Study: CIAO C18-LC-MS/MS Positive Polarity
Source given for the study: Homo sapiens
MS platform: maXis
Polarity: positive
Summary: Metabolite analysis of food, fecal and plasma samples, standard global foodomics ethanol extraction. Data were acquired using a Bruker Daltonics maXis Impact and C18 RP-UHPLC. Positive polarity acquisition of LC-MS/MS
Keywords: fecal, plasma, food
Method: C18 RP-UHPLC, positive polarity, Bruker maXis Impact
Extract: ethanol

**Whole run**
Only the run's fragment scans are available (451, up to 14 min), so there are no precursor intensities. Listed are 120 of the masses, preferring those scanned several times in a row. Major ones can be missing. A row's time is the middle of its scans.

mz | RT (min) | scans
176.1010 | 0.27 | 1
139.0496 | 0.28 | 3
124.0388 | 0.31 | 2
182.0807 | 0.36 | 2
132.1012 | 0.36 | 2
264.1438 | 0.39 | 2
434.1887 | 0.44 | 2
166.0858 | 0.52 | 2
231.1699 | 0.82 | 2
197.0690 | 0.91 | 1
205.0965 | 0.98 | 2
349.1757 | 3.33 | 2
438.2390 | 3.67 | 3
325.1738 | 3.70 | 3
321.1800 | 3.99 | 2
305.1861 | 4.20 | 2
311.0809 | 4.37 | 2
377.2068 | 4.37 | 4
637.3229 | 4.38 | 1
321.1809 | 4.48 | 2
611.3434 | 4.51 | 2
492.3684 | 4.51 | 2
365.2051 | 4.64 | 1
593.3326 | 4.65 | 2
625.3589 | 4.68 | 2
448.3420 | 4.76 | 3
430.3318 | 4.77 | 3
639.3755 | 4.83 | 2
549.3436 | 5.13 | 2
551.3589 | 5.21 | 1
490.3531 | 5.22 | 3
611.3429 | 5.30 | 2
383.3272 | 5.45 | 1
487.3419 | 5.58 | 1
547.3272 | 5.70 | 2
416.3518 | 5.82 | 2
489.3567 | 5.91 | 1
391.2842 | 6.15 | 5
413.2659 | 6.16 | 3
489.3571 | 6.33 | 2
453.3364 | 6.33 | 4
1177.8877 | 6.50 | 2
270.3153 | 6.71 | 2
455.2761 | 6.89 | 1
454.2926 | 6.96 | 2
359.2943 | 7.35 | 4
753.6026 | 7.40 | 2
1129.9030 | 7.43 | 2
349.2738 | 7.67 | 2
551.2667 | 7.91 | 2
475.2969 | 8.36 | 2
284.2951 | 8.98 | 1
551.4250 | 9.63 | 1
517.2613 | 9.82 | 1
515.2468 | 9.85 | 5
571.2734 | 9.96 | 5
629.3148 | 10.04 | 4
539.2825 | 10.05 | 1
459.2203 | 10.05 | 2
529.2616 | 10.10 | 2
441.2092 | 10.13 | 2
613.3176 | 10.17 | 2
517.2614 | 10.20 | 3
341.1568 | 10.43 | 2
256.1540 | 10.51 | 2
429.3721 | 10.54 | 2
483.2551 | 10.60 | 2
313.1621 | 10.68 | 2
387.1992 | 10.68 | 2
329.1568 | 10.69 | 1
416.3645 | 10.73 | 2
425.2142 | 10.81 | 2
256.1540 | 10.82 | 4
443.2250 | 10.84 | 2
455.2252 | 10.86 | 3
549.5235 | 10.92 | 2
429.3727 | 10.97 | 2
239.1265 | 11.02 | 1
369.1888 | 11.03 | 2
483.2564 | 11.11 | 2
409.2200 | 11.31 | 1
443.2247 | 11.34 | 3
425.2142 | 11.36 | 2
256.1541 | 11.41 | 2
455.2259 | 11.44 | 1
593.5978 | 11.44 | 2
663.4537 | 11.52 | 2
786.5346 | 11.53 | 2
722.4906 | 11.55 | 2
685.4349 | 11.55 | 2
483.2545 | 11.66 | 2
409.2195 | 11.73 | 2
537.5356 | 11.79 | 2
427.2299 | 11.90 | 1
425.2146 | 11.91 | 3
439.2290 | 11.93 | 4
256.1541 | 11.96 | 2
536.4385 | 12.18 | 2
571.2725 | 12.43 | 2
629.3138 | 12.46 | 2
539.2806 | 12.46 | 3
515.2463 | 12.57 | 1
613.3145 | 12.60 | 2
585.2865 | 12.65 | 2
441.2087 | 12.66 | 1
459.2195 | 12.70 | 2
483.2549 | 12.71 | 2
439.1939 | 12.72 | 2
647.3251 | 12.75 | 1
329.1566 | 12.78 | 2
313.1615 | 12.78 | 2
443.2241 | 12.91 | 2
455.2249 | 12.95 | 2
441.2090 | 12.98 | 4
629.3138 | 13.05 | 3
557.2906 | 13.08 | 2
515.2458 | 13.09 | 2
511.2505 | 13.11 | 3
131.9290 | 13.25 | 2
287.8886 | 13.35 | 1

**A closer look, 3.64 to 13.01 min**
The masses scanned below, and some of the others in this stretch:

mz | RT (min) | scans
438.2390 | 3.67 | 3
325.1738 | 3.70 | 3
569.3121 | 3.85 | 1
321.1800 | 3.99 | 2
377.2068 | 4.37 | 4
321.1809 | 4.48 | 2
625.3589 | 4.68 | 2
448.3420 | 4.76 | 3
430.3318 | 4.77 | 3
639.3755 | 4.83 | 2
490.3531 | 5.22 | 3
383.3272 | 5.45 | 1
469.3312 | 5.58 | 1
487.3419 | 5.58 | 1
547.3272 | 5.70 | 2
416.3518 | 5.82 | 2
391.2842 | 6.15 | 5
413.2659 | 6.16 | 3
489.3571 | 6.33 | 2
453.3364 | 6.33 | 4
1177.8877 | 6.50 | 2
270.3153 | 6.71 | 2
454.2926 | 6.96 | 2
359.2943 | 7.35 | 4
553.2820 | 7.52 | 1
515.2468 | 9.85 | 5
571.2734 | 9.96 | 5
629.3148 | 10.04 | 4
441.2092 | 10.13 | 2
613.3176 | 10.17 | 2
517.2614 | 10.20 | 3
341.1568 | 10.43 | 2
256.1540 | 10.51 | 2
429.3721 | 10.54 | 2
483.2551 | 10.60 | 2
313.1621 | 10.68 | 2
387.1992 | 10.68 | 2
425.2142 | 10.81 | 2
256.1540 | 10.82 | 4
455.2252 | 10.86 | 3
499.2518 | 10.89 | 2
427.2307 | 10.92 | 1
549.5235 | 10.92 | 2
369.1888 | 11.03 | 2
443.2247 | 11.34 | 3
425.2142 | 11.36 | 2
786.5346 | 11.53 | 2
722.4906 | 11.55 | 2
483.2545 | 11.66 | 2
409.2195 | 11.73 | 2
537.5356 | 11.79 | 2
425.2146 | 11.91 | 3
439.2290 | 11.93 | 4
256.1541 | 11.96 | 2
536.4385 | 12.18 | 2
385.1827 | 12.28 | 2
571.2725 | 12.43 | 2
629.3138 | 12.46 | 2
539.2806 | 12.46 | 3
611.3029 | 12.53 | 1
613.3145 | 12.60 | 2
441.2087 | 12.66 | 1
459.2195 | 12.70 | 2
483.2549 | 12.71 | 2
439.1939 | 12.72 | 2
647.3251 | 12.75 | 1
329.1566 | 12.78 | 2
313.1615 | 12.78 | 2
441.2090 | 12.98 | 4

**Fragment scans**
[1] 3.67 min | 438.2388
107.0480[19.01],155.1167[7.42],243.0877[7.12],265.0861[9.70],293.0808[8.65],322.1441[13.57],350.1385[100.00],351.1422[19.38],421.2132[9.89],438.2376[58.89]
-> Tentatively Lunarine, O=C1CCC23C=CC(=O)NCCCCNCCCNC(=O)C=Cc4ccc(c2c4)OC3C1 (C25H31N3O4, [M+H]+). Confidence 0.52.
Assigned peaks:
  438.2376 C25H32N3O4+ (precursor)
  350.1385 C21H20NO4+
  322.1441 C20H20NO3+
  293.0808 C18H13O4+
  265.0861 C17H13O3+
  155.1167 C8H15N2O+
  107.0480 C7H7O+
Ranked candidates for C25H31N3O4 [M+H]+:
  Lunarine, O=C1CCC23C=CC(=O)NCCCCNCCCNC(=O)C=Cc4ccc(c2c4)OC3C1 (52%)
  O=C1CCC23C=CC(=O)NCCCNCCCCNC(=O)C=Cc4ccc(c2c4)OC3C1 (7%)
  something else (41%)

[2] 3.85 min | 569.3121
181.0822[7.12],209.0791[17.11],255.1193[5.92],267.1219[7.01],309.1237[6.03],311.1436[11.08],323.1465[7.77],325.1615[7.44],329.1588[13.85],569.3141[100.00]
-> Best ion formula, uncertain: C24H50NaO13+. This ion alone may not settle the call.

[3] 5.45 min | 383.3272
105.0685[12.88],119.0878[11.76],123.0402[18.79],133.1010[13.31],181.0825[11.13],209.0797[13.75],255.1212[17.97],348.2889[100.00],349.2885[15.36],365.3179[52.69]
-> Best ion formula, uncertain: C22H43N2O3+. This spectrum alone may not be enough to confirm it.

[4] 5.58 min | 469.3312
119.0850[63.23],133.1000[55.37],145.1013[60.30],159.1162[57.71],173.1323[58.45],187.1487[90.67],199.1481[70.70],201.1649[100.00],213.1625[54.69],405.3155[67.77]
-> Ion formula C30H45O4+; adduct and structure open. Confidence 1.00. Class: Prenol lipids.
Assigned peaks:
  405.3155 C29H41O+
  213.1625 C16H21+
  199.1481 C15H19+
  173.1323 C13H17+
  159.1162 C12H15+
  145.1013 C11H13+
  133.1000 C10H13+
  119.0850 C9H11+

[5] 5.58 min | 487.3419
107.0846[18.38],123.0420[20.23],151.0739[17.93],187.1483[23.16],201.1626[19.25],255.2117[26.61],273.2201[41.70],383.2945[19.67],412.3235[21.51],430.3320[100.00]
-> Ion formula C30H47O5+; adduct and structure open. Confidence 0.91.
Assigned peaks:
  383.2945 C26H39O2+
  273.2201 C19H29O+
  201.1626 C15H21+
  187.1483 C14H19+
  151.0739 C9H11O2+
  107.0846 C8H11+
Ranked candidates:
  Quillaic acid, CC1(C)CCC2(C(=O)O)C(O)CC3(C)C(=CCC4C5(C)CCC(O)C(C)(C=O)C5CCC43C)C2C1 as [M+H]+ (11%)
  Myrianthic acid, CC1CCC2(C(=O)O)CCC3(C)C(=CCC4C5(C)CC(O)C(O)C(C)(CO)C5CCC43C)C2C1(C)O as [M+H-H2O]+ (5%)
  1,2,3,19-Tetrahydroxyurs-12-en-28-oic acid, CC1CCC2(C(=O)O)CCC3(C)C(=CCC4C5(C)C(O)C(O)C(O)C(C)(C)C5CCC43C)C2C1(C)O as [M+H-H2O]+ (5%)
  something else (79%)

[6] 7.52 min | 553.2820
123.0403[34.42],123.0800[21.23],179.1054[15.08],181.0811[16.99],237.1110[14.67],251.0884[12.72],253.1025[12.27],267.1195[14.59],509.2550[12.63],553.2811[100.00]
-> Not annotated.

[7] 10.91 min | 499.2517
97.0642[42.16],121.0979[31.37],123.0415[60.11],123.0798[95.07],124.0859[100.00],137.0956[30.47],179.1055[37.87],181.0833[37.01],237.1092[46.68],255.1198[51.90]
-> Best ion formula, uncertain: C23H40NaO10+. Confidence 0.56.
Assigned peaks:
  179.1055 C11H15O2+
  137.0956 C9H13O+
  97.0642 C6H9O+

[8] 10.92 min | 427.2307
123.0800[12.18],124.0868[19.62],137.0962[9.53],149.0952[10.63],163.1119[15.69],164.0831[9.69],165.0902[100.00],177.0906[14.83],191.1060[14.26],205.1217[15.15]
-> Best ion formula, uncertain: C20H36NaO8+. This spectrum alone may not be enough to confirm it. Confidence 0.64.
Assigned peaks:
  205.1217 C13H17O2+
  191.1060 C12H15O2+
  177.0906 C11H13O2+
  165.0902 C10H13O2+
  163.1119 C11H15O+
  149.0952 C10H13O+
  137.0962 C9H13O+

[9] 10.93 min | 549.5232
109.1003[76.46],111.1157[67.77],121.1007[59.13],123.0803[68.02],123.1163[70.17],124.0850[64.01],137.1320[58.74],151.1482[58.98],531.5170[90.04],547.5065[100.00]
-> Fragments with one fitting formula: 151.1482 C11H19+, 137.1320 C10H17+, 123.1163 C9H15+, 111.1157 C8H15+, 109.1003 C8H13+.

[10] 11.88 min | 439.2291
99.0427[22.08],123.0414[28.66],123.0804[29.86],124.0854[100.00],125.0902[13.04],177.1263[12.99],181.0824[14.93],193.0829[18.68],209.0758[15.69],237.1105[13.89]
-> No confident match or formula.

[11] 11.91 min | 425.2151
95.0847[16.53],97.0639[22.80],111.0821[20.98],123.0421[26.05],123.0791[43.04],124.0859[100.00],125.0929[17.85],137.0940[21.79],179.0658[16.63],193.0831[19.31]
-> Likely formula C20H34O8 ([M+Na]+, ion C20H34NaO8+). A better scan would help confirm this. Confidence 0.83.
Assigned peaks:
  137.0940 C7H14NaO+
  125.0929 C6H14NaO+
  97.0639 C6H9O+
  95.0847 C7H11+

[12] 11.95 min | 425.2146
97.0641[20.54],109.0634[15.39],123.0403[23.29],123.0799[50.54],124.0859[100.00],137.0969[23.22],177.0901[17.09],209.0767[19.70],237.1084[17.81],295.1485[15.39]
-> Likely formula C20H34O8 ([M+Na]+, ion C20H34NaO8+). A better scan would help confirm this. Confidence 0.85.
Assigned peaks:
  177.0901 C11H13O2+
  97.0641 C6H9O+

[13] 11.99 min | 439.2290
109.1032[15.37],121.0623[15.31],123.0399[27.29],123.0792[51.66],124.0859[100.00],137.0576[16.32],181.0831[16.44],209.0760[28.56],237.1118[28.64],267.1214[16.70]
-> Fragments with one fitting formula: 124.0859 C6H10N3+.

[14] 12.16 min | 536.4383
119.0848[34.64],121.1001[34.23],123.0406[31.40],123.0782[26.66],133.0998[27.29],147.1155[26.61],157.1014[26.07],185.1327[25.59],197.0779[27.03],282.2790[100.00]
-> Fragments with one fitting formula: 157.1014 C12H13+, 147.1155 C11H15+, 119.0848 C9H11+.

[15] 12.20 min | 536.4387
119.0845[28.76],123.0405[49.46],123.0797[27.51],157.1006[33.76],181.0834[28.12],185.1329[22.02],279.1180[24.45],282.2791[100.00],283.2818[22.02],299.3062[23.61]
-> Fragments with one fitting formula: 157.1006 C12H13+, 119.0845 C9H11+.

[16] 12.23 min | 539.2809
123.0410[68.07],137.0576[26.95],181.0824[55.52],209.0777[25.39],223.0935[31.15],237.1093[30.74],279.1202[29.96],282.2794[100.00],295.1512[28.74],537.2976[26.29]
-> No confident match or formula.

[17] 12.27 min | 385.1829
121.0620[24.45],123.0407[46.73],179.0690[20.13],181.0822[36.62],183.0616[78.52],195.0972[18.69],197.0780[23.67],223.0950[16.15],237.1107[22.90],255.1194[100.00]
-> Best ion formula, uncertain: C17H30NaO8+. Confidence 0.60.
Assigned peaks:
  183.0616 C7H12NaO4+
  179.0690 C10H11O3+
  121.0620 C6H10NaO+

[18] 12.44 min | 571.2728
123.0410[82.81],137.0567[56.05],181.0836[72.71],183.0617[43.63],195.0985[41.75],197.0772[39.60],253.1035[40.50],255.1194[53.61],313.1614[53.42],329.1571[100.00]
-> Ranked ion formulas (unconfirmed): C26H44NaO12+, score 0.10.

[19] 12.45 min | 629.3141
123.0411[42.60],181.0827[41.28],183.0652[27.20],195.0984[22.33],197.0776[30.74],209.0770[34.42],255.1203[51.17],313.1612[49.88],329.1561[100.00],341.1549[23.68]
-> Ranked ion formulas (unconfirmed): C29H50NaO13+, score 0.25.

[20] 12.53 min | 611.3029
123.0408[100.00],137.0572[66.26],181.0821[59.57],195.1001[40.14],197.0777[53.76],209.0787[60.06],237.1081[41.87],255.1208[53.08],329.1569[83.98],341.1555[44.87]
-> Ranked ion formulas (unconfirmed): C29H48NaO12+, score 0.19.

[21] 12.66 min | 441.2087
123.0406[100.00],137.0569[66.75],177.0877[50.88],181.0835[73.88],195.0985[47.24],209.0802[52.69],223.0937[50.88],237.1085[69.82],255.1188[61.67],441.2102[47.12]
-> Ranked ion formulas (unconfirmed): C20H34NaO9+, score 0.16.

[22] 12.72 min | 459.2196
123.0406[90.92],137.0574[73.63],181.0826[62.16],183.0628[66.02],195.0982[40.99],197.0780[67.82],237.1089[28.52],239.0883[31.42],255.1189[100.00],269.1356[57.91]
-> Ranked ion formulas (unconfirmed): C20H36NaO10+, score 0.19.

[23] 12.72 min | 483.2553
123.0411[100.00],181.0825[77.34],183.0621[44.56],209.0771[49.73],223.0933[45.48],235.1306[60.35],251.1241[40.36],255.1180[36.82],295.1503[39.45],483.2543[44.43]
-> Best ion formula, uncertain: C23H40NaO9+. A better scan would help confirm this. Confidence 0.65.
Assigned peaks:
  483.2543 C23H40NaO9+ (precursor)
  295.1503 C14H24NaO5+
  251.1241 C12H20NaO4+
  235.1306 C12H20NaO3+
  223.0933 C10H16NaO4+
  183.0621 C7H12NaO4+

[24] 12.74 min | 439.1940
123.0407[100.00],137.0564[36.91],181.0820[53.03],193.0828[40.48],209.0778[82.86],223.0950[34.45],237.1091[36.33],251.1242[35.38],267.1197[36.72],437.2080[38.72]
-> Best ion formula, uncertain: C20H32NaO9+. This ion alone may not settle the call. Confidence 0.74.
Assigned peaks:
  267.1197 C12H20NaO5+
  251.1242 C12H20NaO4+
  223.0950 C12H15O4+

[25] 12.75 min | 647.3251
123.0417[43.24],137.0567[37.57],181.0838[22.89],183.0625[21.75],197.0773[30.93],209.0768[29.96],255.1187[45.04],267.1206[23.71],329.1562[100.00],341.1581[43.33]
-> Ranked ion formulas (unconfirmed): C29H52NaO14+, score 0.17.

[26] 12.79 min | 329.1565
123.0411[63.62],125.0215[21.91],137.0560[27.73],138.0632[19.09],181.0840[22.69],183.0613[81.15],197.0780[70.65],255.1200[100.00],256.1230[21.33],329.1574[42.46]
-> Likely formula C14H26O7 ([M+Na]+, ion C14H26NaO7+). A better scan would help confirm this. Confidence 0.76.
Assigned peaks:
  329.1574 C14H26NaO7+ (precursor)
  183.0613 C7H12NaO4+

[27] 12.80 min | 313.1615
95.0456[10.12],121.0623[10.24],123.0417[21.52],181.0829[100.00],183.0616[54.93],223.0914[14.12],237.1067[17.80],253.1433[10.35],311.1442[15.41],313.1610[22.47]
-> Likely formula C14H26O6 ([M+Na]+, ion C14H26NaO6+). Confidence 0.77.
Assigned peaks:
  313.1610 C14H26NaO6+ (precursor)
  253.1433 C14H21O4+
  183.0616 C7H12NaO4+
  121.0623 C6H10NaO+
  95.0456 C4H8NaO+

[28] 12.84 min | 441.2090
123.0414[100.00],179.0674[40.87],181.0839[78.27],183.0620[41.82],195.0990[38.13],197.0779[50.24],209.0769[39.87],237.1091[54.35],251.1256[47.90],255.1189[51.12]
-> Not annotated.

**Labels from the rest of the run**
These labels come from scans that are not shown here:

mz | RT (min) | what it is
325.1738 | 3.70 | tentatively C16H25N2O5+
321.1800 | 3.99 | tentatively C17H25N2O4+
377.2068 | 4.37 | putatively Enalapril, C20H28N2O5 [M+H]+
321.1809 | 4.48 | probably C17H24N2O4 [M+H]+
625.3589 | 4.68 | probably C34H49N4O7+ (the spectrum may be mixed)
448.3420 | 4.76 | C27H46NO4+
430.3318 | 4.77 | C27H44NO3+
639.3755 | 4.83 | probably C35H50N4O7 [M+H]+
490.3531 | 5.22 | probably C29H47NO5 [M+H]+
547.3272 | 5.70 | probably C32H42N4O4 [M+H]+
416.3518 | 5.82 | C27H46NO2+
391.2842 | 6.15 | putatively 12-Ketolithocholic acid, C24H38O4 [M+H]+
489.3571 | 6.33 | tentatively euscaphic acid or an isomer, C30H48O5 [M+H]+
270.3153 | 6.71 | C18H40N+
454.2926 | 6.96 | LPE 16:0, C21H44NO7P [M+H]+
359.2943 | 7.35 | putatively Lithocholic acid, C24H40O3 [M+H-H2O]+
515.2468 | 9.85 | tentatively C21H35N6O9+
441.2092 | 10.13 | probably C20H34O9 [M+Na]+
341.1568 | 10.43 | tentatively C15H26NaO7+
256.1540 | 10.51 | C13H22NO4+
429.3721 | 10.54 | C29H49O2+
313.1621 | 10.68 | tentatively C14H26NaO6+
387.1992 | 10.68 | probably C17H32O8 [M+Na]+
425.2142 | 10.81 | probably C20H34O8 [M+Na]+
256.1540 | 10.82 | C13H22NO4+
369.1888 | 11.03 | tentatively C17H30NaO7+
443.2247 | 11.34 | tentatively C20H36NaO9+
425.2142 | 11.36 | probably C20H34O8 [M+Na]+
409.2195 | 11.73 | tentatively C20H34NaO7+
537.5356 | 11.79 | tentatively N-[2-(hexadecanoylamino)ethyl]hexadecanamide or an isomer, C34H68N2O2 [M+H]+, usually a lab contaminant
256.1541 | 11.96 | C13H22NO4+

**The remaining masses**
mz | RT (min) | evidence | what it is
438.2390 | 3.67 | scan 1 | tentatively Lunarine, C25H31N3O4 [M+H]+
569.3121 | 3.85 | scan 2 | tentatively C24H50NaO13+
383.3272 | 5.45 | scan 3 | tentatively C22H43N2O3+
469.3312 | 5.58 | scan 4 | C30H45O4+
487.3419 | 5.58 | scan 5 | C30H47O5+
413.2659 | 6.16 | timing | probably [M+Na]+ of the molecule that gives 391.2842 (putatively 12-Ketolithocholic acid)
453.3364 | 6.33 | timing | probably [M+H-2H2O]+ of the molecule that gives 489.3571 (tentatively euscaphic acid or an isomer)
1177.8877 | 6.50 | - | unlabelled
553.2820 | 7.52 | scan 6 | unlabelled
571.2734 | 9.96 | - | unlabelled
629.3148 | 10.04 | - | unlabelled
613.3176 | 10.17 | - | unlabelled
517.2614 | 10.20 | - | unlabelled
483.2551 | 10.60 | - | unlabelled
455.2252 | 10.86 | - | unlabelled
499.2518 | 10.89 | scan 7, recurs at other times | tentatively C23H40NaO10+ (perhaps background, or a peak's tail)
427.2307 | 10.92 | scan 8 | tentatively C20H36NaO8+
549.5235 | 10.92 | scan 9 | unlabelled
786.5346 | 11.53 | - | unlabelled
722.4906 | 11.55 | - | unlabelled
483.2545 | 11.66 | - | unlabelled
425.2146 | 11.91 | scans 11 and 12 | probably C20H34O8 [M+Na]+
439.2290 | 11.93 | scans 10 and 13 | unlabelled
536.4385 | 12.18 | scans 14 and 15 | unlabelled
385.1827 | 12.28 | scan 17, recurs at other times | tentatively C17H30NaO8+ (perhaps background, or a peak's tail)
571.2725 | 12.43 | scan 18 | unlabelled
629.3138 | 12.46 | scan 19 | unlabelled
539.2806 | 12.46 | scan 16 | unlabelled
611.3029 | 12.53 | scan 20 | unlabelled
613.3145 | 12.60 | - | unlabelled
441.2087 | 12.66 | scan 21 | unlabelled
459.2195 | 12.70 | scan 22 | unlabelled
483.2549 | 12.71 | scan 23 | tentatively C23H40NaO9+
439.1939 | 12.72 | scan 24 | tentatively C20H32NaO9+
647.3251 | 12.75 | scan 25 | unlabelled
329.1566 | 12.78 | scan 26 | probably C14H26O7 [M+Na]+
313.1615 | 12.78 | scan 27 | probably C14H26O6 [M+Na]+
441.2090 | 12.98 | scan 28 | unlabelled

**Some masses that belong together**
- At 6.15 min, 2 masses probably come from one molecule, putatively 12-Ketolithocholic acid (C24H38O4): 391.2842 [M+H]+ and 413.2659 [M+Na]+.
- At 6.33 min, 2 masses probably come from one molecule, tentatively euscaphic acid or an isomer (C30H48O5): 489.3571 [M+H]+ and 453.3364 [M+H-2H2O]+.